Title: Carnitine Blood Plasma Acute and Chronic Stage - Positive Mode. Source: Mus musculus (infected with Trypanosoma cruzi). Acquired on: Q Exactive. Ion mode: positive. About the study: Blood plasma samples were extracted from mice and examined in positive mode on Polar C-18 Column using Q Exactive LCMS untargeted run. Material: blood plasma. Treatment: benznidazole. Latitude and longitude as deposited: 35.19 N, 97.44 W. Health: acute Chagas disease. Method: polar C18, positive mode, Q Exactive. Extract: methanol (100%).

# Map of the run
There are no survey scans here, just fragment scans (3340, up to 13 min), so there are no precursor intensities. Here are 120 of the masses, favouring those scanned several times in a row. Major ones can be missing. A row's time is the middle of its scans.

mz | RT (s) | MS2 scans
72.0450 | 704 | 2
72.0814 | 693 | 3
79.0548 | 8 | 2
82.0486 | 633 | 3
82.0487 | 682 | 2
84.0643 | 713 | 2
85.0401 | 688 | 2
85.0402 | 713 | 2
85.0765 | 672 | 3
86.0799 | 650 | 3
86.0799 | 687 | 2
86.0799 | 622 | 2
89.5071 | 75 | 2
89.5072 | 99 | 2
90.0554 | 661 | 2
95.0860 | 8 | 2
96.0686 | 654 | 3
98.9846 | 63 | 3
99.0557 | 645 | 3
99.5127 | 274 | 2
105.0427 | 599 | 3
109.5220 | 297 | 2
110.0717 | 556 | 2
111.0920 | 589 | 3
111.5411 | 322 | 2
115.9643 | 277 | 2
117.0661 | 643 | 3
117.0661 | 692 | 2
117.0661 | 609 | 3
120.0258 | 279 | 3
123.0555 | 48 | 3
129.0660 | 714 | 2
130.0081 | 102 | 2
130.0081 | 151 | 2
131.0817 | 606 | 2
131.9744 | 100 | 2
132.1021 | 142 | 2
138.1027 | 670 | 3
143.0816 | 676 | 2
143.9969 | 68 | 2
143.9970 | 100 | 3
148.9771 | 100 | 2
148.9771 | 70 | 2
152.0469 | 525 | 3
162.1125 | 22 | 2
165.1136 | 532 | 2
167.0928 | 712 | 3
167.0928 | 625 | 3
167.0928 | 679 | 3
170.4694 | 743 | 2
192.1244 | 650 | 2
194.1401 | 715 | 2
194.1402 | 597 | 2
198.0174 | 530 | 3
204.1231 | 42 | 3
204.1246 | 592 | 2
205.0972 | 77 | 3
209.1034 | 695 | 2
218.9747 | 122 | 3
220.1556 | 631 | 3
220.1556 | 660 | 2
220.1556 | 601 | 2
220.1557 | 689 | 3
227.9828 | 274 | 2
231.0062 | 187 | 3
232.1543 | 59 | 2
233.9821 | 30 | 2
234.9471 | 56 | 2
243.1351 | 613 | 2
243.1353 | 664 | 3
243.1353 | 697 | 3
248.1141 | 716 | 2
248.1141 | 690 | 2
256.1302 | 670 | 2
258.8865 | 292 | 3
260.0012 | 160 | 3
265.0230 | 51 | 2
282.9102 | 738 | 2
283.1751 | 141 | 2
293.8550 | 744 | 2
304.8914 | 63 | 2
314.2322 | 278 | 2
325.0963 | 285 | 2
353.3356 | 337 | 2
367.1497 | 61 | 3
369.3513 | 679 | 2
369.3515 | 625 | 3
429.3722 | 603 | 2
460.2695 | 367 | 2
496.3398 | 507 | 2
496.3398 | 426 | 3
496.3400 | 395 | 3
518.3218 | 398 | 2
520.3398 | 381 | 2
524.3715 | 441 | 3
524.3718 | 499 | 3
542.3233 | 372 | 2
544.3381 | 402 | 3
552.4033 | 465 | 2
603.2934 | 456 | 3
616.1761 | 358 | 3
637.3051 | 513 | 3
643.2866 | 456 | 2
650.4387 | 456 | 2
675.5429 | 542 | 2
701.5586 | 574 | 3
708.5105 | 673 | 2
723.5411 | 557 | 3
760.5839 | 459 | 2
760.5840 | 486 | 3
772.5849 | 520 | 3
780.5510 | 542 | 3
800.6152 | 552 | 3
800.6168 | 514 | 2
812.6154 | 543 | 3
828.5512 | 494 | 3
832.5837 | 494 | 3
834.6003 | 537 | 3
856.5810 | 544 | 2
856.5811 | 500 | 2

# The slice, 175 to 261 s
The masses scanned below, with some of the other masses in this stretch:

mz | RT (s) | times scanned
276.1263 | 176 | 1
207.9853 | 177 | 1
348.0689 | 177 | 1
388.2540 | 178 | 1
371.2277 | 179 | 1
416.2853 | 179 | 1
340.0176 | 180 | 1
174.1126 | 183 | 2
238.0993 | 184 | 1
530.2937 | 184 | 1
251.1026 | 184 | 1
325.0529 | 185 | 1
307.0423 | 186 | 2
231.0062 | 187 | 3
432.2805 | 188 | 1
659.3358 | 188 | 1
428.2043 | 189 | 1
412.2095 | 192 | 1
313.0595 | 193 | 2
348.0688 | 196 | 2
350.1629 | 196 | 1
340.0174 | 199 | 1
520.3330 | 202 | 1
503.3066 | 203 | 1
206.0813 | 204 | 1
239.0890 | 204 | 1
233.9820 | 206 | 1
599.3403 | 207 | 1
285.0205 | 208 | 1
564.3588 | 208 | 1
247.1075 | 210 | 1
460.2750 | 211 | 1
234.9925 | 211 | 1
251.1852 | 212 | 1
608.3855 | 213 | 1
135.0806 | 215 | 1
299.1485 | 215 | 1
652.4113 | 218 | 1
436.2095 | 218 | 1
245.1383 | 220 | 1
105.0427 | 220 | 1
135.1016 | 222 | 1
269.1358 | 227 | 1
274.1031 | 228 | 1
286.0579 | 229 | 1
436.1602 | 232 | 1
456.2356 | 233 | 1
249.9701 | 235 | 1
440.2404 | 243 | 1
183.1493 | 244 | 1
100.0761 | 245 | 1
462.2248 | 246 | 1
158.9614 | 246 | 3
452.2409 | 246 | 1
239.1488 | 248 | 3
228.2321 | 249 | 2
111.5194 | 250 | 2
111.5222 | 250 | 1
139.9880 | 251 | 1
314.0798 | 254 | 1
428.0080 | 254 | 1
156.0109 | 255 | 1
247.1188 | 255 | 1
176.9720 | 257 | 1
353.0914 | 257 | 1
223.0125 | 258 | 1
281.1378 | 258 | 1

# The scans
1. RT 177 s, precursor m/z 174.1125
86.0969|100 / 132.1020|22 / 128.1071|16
Ion C8H16NO3+, likely [M+H]+ of C8H15NO3; structure open. Estimated probability 0.98.
Ranked candidates for C8H15NO3 [M+H]+:
N-acetyl-l-leucine, CC(=O)NC(CC(C)C)C(=O)O: 0.19
N-Acetyl-allo-isoleucine, CCC(C)C(NC(C)=O)C(=O)O: 0.12
N-acetyl-d-norleucine, CCCCC(NC(C)=O)C(=O)O: 0.10
none of these: 0.59
Annotated peaks:
86.0969 = C5H12N+ loss of C3H4O3
128.1071 = C7H14NO+ loss of CH2O2
132.1020 = C6H14NO2+ loss of C2H2O

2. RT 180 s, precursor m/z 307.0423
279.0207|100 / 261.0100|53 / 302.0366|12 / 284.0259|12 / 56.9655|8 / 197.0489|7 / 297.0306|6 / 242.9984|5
Likely metal adduct ion. Estimated probability 0.52.

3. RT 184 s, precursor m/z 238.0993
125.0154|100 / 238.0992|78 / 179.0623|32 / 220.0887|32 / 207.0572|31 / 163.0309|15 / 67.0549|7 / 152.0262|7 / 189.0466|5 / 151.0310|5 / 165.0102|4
C13H16ClNO, seen as [M+H]+. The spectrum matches Ketamine, CNC1(c2ccccc2Cl)CCCCC1=O (MSI level 2).
Annotated peaks:
67.0549 = C5H7+
125.0154 = C7H6Cl+ chlorobenzyl
151.0310 = C9H8Cl+ loss of C4H9NO
152.0262 = C8H7ClN+ loss of C5H10O
163.0309 = C10H8Cl+ loss of C3H9NO
165.0102 = C9H6ClO+ loss of C4H11N
179.0623 = C11H12Cl+ loss of C2H5NO
189.0466 = C12H10Cl+
207.0572 = C12H12ClO+ loss of CH5N
220.0887 = C13H15ClN+ loss of H2O
238.0992 = C13H17ClNO+ precursor

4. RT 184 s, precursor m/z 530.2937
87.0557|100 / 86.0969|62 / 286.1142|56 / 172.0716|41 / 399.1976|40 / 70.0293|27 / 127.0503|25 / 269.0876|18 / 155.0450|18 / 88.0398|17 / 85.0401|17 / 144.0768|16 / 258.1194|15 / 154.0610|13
Ion C22H40N7O8+, likely [M+H]+ of C22H39N7O8; structure open. Estimated probability 1.00.
Annotated peaks:
70.0293 = C3H4NO+
85.0401 = C3H5N2O+
86.0969 = C5H12N+
87.0557 = C3H7N2O+
88.0398 = C3H6NO2+
127.0503 = C5H7N2O2+
144.0768 = C5H10N3O2+
154.0610 = C6H8N3O2+
155.0450 = C6H7N2O3+
172.0716 = C6H10N3O3+
269.0876 = C8H11N7O4+•

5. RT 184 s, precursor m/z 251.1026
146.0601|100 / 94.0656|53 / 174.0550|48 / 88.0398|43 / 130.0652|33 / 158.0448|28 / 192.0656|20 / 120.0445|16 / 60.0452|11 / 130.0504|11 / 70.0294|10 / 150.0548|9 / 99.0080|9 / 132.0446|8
[M+H]+ of C12H14N2O4; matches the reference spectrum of C(=O)(CC(NC(C)=O)C(=O)O)c1ccccc1N.
Annotated peaks:
60.0452 = C2H6NO+
70.0294 = C3H4NO+
88.0398 = C3H6NO2+
94.0656 = C6H8N+ (piece *c1ccccc1N)
99.0080 = C4H3O3+
120.0445 = C7H6NO+ (piece *C(=O)c1ccccc1N)
130.0504 = C5H8NO3+ (piece *CC(NC(C)=O)C(=O)O)
132.0446 = C8H6NO+
146.0601 = C9H8NO+
150.0548 = C8H8NO2+
158.0448 = C6H8NO4+ (piece *C(=O)CC(NC(C)=O)C(=O)O)
174.0550 = C10H8NO2+ loss of C2H7NO2
192.0656 = C10H10NO3+ (piece *C(CC(=O)c1ccccc1N)C(=O)O)

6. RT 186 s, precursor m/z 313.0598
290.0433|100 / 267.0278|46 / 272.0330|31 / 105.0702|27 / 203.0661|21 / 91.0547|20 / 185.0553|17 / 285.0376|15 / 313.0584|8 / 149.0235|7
Small ions: 105.0702 C8H9+, 91.0547 C7H7+. Formula: undetermined. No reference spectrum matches.

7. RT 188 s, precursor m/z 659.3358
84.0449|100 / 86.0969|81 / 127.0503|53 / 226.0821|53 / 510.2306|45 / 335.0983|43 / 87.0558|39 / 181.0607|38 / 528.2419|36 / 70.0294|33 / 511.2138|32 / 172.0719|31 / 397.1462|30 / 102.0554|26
Ion C27H47N8O11+, likely [M+H]+ of C27H46N8O11; structure open. Estimated probability 0.97.
Annotated peaks:
70.0294 = C3H4NO+
84.0449 = C4H6NO+
86.0969 = C5H12N+
87.0558 = C3H7N2O+
102.0554 = C4H8NO2+
127.0503 = C5H7N2O2+
172.0719 = C6H10N3O3+
181.0607 = C8H9N2O3+
226.0821 = C9H12N3O4+
510.2306 = C21H32N7O8+
511.2138 = C16H31N8O11+
528.2419 = C21H34N7O9+

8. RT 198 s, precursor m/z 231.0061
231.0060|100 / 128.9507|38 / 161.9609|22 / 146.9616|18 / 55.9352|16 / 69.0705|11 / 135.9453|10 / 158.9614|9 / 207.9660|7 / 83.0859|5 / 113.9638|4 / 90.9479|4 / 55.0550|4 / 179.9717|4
Likely inorganic or metal-containing ion. Estimated probability 0.80.

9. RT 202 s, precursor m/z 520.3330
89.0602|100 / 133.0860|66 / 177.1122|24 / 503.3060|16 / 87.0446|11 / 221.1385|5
Level 2: undecaethylene glycol | C22H46O12 | [M+NH4]+ | OCCOCCOCCOCCOCCOCCOCCOCCOCCOCCOCCO.
Annotated peaks:
87.0446 = C4H7O2+
89.0602 = C4H9O2+ (piece *CCOCCO)
133.0860 = C6H13O3+ (piece *CCOCCOCCO)
177.1122 = C8H17O4+ (piece *CCOCCOCCOCCO)
221.1385 = C10H21O5+ (piece *CCOCCOCCOCCOCCO)
503.3060 = C22H47O12+ loss of NH3

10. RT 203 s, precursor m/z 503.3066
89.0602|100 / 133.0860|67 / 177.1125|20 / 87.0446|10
Elutes with scan 9, and the two masses fit one molecule, C22H46O12, as [M+NH4]+ there and [M+H]+ here. undecaethylene glycol, OCCOCCOCCOCCOCCOCCOCCOCCOCCOCCOCCO; C22H46O12, [M+H]+. No standard was run. Estimated probability 0.94. Likely class: Organooxygen compounds.
Ranked candidates for C22H46O12 [M+H]+:
undecaethylene glycol, OCCOCCOCCOCCOCCOCCOCCOCCOCCOCCOCCO: 0.94
none of these: 0.06
Annotated peaks:
87.0446 = C4H7O2+
89.0602 = C4H9O2+ (piece *CCOCCO)
133.0860 = C6H13O3+ (piece *CCOCCOCCO)
177.1125 = C8H17O4+ (piece *CCOCCOCCOCCO)

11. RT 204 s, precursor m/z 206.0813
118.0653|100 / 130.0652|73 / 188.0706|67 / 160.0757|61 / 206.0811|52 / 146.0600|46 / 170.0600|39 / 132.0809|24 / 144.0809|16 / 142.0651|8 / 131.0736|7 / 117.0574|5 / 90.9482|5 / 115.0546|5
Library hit: Indolelactic acid; C11H11NO3; [M+H]+; O=C(O)C(O)Cc1c[nH]c2ccccc12.
Annotated peaks:
115.0546 = C9H7+ loss of C2H5NO3
118.0653 = C8H8N+ (piece *c1c[nH]c2ccccc12)
130.0652 = C9H8N+ indolylmethyl (quinolinium)
132.0809 = C9H10N+ (piece *Cc1c[nH]c2ccccc12)
142.0651 = C10H8N+ loss of CH2O2 + H2O
144.0809 = C10H10N+ loss of CH2O3
146.0600 = C9H8NO+ loss of C2H4O2
160.0757 = C10H10NO+ loss of CH2O2
170.0600 = C11H8NO+ loss of 2 H2O
188.0706 = C11H10NO2+ loss of H2O
206.0811 = C11H12NO3+ precursor

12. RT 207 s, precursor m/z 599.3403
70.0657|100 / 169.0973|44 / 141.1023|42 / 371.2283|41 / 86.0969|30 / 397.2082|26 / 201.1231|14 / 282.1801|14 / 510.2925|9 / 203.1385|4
Ion C27H47N6O9+, likely [M+H]+ of C27H46N6O9; structure open. Estimated probability 0.99.
Annotated peaks:
70.0657 = C4H8N+
86.0969 = C5H12N+
141.1023 = C7H13N2O+
169.0973 = C8H13N2O2+
201.1231 = C9H17N2O3+
371.2283 = C16H35O9+
397.2082 = C18H29N4O6+
510.2925 = C24H40N5O7+ loss of C3H7NO2

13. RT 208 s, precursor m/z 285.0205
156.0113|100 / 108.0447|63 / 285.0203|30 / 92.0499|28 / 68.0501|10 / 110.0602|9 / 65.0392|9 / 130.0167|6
[M+H]+, C10H9ClN4O2S, Nc1ccc(S(=O)(=O)Nc2ccc(Cl)nn2)cc1, Sulfachloropyridazine [level 2].
Annotated peaks:
65.0392 = C5H5+
68.0501 = C4H6N+
92.0499 = C6H6N+ (piece *c1ccc(N)cc1)
108.0447 = C6H6NO+
110.0602 = C6H8NO+
130.0167 = C4H5ClN3+ (piece *Nc1ccc(Cl)nn1)
156.0113 = C6H6NO2S+ (piece *S(=O)(=O)c1ccc(N)cc1)
285.0203 = C10H10ClN4O2S+ precursor

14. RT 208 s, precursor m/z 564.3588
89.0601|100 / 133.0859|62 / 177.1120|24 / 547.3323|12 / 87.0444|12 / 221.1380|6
[M+NH4]+ of dodecaethylene glycol (C24H50O13); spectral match. OCCOCCOCCOCCOCCOCCOCCOCCOCCOCCOCCOCCO.
Annotated peaks:
87.0444 = C4H7O2+
89.0601 = C4H9O2+ (piece *CCOCCO)
133.0859 = C6H13O3+ (piece *CCOCCOCCO)
177.1120 = C8H17O4+ (piece *CCOCCOCCOCCO)
221.1380 = C10H21O5+ (piece *CCOCCOCCOCCOCCO)
547.3323 = C24H51O13+ loss of NH3

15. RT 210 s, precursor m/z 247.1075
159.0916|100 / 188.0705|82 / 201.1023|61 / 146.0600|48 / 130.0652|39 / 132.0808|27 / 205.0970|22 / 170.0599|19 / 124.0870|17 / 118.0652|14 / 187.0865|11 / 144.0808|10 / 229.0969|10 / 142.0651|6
Putatively N-Acetyltryptophan (C13H14N2O3, [M+H]+): CC(=O)NC(Cc1c[nH]c2ccccc12)C(=O)O.
Annotated peaks:
118.0652 = C8H8N+ (piece *c1c[nH]c2ccccc12)
130.0652 = C9H8N+ indolylmethyl (quinolinium)
132.0808 = C9H10N+ (piece *Cc1c[nH]c2ccccc12)
142.0651 = C10H8N+
144.0808 = C10H10N+
146.0600 = C9H8NO+
159.0916 = C10H11N2+ tryptophan immonium
170.0599 = C11H8NO+ loss of C2H7NO2
187.0865 = C11H11N2O+ loss of C2H4O2
188.0705 = C11H10NO2+ (piece *C(Cc1c[nH]c2ccccc12)C(=O)O)
201.1023 = C12H13N2O+ loss of CH2O2
205.0970 = C11H13N2O2+ loss of C2H2O
229.0969 = C13H13N2O2+ loss of H2O

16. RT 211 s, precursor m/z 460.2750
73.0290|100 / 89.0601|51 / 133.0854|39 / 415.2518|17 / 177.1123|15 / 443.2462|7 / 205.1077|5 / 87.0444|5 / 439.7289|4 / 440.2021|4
Ion C19H42NO11+, likely [M+NH4]+ of C19H38O11; structure open. Estimated probability 0.96.
Ranked candidates for C19H38O11 [M+NH4]+:
O=COCCOCCOCCOCCOCCOCCOCCOCCOCCO (in silico): 0.21
none of these: 0.79
Annotated peaks:
73.0290 = C3H5O2+
87.0444 = C4H7O2+
89.0601 = C4H9O2+
133.0854 = C6H13O3+
177.1123 = C8H17O4+
205.1077 = C9H17O5+

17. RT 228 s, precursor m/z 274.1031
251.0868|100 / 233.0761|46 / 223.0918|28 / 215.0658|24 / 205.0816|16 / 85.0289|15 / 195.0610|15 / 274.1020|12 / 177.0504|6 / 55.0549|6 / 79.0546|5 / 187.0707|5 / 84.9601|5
Small ions: 85.0289 C4H5O2+, 79.0546 C6H7+, 55.0549 C4H7+. Formula: undetermined. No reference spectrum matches.

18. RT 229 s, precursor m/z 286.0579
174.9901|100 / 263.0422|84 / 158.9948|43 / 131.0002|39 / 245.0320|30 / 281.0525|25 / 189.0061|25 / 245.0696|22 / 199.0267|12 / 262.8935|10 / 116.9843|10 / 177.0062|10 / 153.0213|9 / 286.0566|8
Reads as nickel adduct ion (NiC11H18NO4+). Estimated probability 0.62.

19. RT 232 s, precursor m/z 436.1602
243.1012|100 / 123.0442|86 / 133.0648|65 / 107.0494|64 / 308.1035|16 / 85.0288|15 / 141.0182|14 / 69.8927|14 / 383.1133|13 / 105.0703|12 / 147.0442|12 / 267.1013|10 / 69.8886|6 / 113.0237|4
Ion C21H26NO9+, likely [M+NH4]+ of C21H22O9; structure open. Estimated probability 0.99. Likely class: Isoflavonoids.
Ranked candidates for C21H22O9 [M+NH4]+:
Equol 7-O-glucuronide, O=C(O)C1OC(Oc2ccc3c(c2)OCC(c2ccc(O)cc2)C3)C(O)C(O)C1O: 0.27
Equol 4'-O-glucuronide, O=C(O)C1OC(Oc2ccc(C3COc4cc(O)ccc4C3)cc2)C(O)C(O)C1O: 0.09
none of these: 0.64
Annotated peaks:
85.0288 = C4H5O2+
105.0703 = C8H9+
107.0494 = C7H7O+
113.0237 = C5H5O3+
123.0442 = C7H7O2+
133.0648 = C9H9O+
141.0182 = C6H5O4+
147.0442 = C9H7O2+
267.1013 = C17H15O3+
383.1133 = C21H19O7+ loss of 2 H2O + NH3

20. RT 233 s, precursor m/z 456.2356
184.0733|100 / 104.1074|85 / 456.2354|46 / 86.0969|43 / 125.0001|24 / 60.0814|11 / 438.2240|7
Ion C19H39NO9P+, likely [M+H]+ of C19H38NO9P; structure open. Estimated probability 0.91.
Ranked candidates for C19H38NO9P [M+H]+:
CCOC(=O)CCCCCCCC(=O)OCC(O)COP(=O)([O-])OCC[N+](C)(C)C (in silico): 0.13
none of these: 0.87
Annotated peaks:
60.0814 = C3H10N+
86.0969 = C5H12N+
104.1074 = C5H14NO+
125.0001 = C2H6O4P+
184.0733 = C5H15NO4P+
456.2354 = C19H39NO9P+ precursor

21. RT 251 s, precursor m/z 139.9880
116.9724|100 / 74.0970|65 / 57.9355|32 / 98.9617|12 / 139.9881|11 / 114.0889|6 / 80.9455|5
Likely inorganic or metal-containing ion. A better scan would help confirm this. Estimated probability 0.78.

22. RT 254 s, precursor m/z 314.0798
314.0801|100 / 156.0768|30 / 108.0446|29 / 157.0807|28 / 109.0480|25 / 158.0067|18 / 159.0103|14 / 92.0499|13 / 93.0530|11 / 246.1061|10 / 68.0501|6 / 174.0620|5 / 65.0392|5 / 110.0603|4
Small ions: 156.0768 C6H10N3O2+, 110.0603 C6H8NO+, 108.0446 C6H6NO+, 92.0499 C6H6N+, 68.0501 C4H6N+, 65.0392 C5H5+. Formula: undetermined. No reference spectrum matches.

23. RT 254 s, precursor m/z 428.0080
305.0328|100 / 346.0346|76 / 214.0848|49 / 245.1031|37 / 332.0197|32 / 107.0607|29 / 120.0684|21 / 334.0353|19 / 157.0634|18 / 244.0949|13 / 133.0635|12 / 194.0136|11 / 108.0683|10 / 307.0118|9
Small ions: 107.0607 C6H7N2+. Formula: undetermined. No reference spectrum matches.

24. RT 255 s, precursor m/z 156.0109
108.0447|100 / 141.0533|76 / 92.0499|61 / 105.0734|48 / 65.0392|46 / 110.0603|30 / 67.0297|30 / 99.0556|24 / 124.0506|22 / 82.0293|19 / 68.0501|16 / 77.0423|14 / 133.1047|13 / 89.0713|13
Ion C6H6NO2S+, likely [M+H]+ of C6H5NO2S; structure open.

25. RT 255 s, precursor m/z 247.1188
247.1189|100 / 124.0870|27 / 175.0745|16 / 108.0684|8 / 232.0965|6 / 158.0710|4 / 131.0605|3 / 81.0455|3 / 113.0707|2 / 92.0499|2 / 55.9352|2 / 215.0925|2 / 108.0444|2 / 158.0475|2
Tentatively 4-N-(2,6-dimethoxypyrimidin-4-yl)benzene-1,4-diamine, COc1cc(Nc2ccc(N)cc2)nc(OC)n1 (C12H14N4O2, [M+H]+). Estimated probability 0.56.
Ranked candidates for C12H14N4O2 [M+H]+:
4-N-(2,6-dimethoxypyrimidin-4-yl)benzene-1,4-diamine, COc1cc(Nc2ccc(N)cc2)nc(OC)n1: 0.56
none of these: 0.44
Annotated peaks:
81.0455 = C4H5N2+
92.0499 = C6H6N+
108.0444 = C6H6NO+
108.0684 = C6H8N2+•
113.0707 = C5H9N2O+
124.0870 = C6H10N3+
131.0605 = C8H7N2+
158.0710 = C9H8N3+ loss of C3H7NO2
175.0745 = C9H9N3O+•
215.0925 = C11H11N4O+ loss of CH4O
232.0965 = C11H12N4O2+•
247.1189 = C12H15N4O2+ precursor

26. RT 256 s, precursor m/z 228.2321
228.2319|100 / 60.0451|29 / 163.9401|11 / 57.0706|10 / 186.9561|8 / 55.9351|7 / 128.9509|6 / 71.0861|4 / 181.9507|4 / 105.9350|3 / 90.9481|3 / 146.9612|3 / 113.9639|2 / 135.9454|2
[M+H]+ of C14H29NO; a weak lead is N-dodecylacetamide, CCCCCCCCCCCCNC(C)=O or something close to it. Estimated probability 0.54.
Annotated peaks:
57.0706 = C4H9+
60.0451 = C2H6NO+
71.0861 = C5H11+
228.2319 = C14H30NO+ precursor

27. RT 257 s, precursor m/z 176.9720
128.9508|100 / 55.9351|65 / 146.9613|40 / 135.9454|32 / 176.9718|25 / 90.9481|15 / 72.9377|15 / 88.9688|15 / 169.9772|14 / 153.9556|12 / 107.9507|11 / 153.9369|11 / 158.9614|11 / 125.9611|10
Likely inorganic or metal-containing ion. Estimated probability 0.80.

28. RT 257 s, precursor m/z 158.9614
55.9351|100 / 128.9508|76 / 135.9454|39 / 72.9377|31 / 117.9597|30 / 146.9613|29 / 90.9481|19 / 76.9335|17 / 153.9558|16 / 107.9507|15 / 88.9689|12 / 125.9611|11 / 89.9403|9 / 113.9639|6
Likely salt cluster ion. Estimated probability 0.80.

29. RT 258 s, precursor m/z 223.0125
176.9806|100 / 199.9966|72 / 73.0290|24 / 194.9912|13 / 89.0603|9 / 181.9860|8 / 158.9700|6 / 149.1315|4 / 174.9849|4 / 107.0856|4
Likely metal adduct ion. Estimated probability 0.66.

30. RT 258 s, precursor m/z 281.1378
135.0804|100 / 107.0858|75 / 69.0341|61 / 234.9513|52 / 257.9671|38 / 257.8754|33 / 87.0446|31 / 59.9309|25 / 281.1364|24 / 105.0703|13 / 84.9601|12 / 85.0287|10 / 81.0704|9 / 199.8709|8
Losses from the precursor: C6H10O4 to 135.0804. Small ions: 107.0858 C8H11+, 105.0703 C8H9+, 87.0446 C4H7O2+, 85.0287 C4H5O2+, 81.0704 C6H9+, 69.0341 C4H5O+. Ranked ion formulas (unconfirmed): C15H21O5+, score 0.19. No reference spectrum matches.

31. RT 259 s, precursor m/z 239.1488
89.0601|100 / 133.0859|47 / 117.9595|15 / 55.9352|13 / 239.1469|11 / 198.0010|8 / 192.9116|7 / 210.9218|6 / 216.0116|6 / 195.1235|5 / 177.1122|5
[M+H]+ of C10H22O6, probably pentaethylene glycol, OCCOCCOCCOCCOCCO. Estimated probability 0.80.
Ranked candidates for C10H22O6 [M+H]+:
pentaethylene glycol, OCCOCCOCCOCCOCCO: 0.80
none of these: 0.20
Annotated peaks:
89.0601 = C4H9O2+ (piece *CCOCCO)
133.0859 = C6H13O3+ (piece *CCOCCOCCO)
177.1122 = C8H17O4+ (piece *CCOCCOCCOCCO)
195.1235 = C8H19O5+ loss of C2H4O
239.1469 = C10H23O6+ precursor

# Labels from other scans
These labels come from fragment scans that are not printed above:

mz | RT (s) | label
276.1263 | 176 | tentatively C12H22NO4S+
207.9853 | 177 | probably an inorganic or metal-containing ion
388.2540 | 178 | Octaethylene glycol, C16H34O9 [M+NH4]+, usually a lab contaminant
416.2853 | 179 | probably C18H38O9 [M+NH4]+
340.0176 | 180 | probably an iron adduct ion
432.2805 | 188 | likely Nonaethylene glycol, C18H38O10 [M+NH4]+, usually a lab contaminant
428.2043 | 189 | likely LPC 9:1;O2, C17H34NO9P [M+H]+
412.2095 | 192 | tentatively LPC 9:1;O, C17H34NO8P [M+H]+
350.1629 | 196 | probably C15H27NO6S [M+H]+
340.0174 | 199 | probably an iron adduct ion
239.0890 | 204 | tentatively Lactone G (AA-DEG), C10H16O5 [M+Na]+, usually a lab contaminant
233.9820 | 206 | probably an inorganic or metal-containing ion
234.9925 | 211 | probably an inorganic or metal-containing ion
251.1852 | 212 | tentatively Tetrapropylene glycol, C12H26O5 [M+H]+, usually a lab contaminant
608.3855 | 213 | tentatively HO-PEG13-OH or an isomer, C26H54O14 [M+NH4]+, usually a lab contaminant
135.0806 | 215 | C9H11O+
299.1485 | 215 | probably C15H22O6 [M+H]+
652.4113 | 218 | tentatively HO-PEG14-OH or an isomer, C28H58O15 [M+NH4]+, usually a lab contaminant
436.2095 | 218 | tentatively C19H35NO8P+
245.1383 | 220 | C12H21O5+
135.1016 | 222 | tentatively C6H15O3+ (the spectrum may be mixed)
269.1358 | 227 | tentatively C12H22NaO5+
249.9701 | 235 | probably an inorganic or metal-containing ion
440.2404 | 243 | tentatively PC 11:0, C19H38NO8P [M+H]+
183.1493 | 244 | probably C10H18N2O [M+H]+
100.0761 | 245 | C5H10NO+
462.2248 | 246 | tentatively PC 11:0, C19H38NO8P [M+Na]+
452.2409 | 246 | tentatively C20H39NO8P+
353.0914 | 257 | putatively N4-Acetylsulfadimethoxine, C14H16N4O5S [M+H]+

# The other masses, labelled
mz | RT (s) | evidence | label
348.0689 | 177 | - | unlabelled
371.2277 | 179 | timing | probably [M+H]+ of the molecule that gives 388.2540 (Octaethylene glycol), usually a lab contaminant
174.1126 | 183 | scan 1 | probably C8H15NO3 [M+H]+
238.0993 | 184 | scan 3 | putatively Ketamine, C13H16ClNO [M+H]+
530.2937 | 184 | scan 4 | probably C22H39N7O8 [M+H]+
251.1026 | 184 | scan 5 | putatively CC(=O)NC(CC(=O)c1ccccc1N)C(=O)O, C12H14N2O4 [M+H]+
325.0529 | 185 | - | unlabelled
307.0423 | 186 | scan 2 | probably a metal adduct ion
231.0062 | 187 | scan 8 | probably an inorganic or metal-containing ion
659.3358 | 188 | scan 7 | probably C27H46N8O11 [M+H]+
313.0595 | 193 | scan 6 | unlabelled
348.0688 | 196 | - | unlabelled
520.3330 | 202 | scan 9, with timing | probably [M+NH4]+ of the molecule that gives 503.3066 (undecaethylene glycol), usually a lab contaminant
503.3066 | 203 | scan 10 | undecaethylene glycol, C22H46O12 [M+H]+, usually a lab contaminant
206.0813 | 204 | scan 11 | putatively Indolelactic acid, C11H11NO3 [M+H]+
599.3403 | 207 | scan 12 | probably C27H46N6O9 [M+H]+
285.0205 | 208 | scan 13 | putatively Sulfachloropyridazine, C10H9ClN4O2S [M+H]+, often an added standard
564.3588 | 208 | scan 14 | putatively dodecaethylene glycol, C24H50O13 [M+NH4]+, usually a lab contaminant
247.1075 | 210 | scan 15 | putatively N-Acetyltryptophan, C13H14N2O3 [M+H]+
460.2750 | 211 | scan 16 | probably C19H38O11 [M+NH4]+
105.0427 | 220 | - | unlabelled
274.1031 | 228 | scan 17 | unlabelled
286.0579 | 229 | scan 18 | probably a nickel adduct ion
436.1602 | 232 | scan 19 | probably C21H22O9 [M+NH4]+
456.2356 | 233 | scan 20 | probably C19H38NO9P [M+H]+
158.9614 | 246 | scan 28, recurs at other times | probably a salt cluster ion (perhaps background, or a peak's tail)
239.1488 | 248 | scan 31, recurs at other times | likely pentaethylene glycol, C10H22O6 [M+H]+, usually a lab contaminant (perhaps background, or a peak's tail)
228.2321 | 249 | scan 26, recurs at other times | tentatively N-dodecylacetamide or an isomer, C14H29NO [M+H]+, usually a lab contaminant (perhaps background, or a peak's tail)
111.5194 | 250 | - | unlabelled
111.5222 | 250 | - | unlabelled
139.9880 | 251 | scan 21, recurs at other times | probably an inorganic or metal-containing ion (perhaps background, or a peak's tail)
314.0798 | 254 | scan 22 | unlabelled
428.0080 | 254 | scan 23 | unlabelled
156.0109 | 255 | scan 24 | probably C6H5NO2S [M+H]+
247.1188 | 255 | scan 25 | tentatively 4-N-(2,6-dimethoxypyrimidin-4-yl)benzene-1,4-diamine, C12H14N4O2 [M+H]+
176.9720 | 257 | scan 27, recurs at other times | probably an inorganic or metal-containing ion (perhaps background, or a peak's tail)
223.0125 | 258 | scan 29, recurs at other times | probably a metal adduct ion (perhaps background, or a peak's tail)
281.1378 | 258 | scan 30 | unlabelled

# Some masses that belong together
- At 178 s, 2 masses probably come from one molecule, Octaethylene glycol (C16H34O9), usually a lab contaminant: 388.2540 [M+NH4]+ and 371.2277 [M+H]+.
- At 203 s, 2 masses probably come from one molecule, undecaethylene glycol (C22H46O12), usually a lab contaminant: 503.3066 [M+H]+ and 520.3330 [M+NH4]+.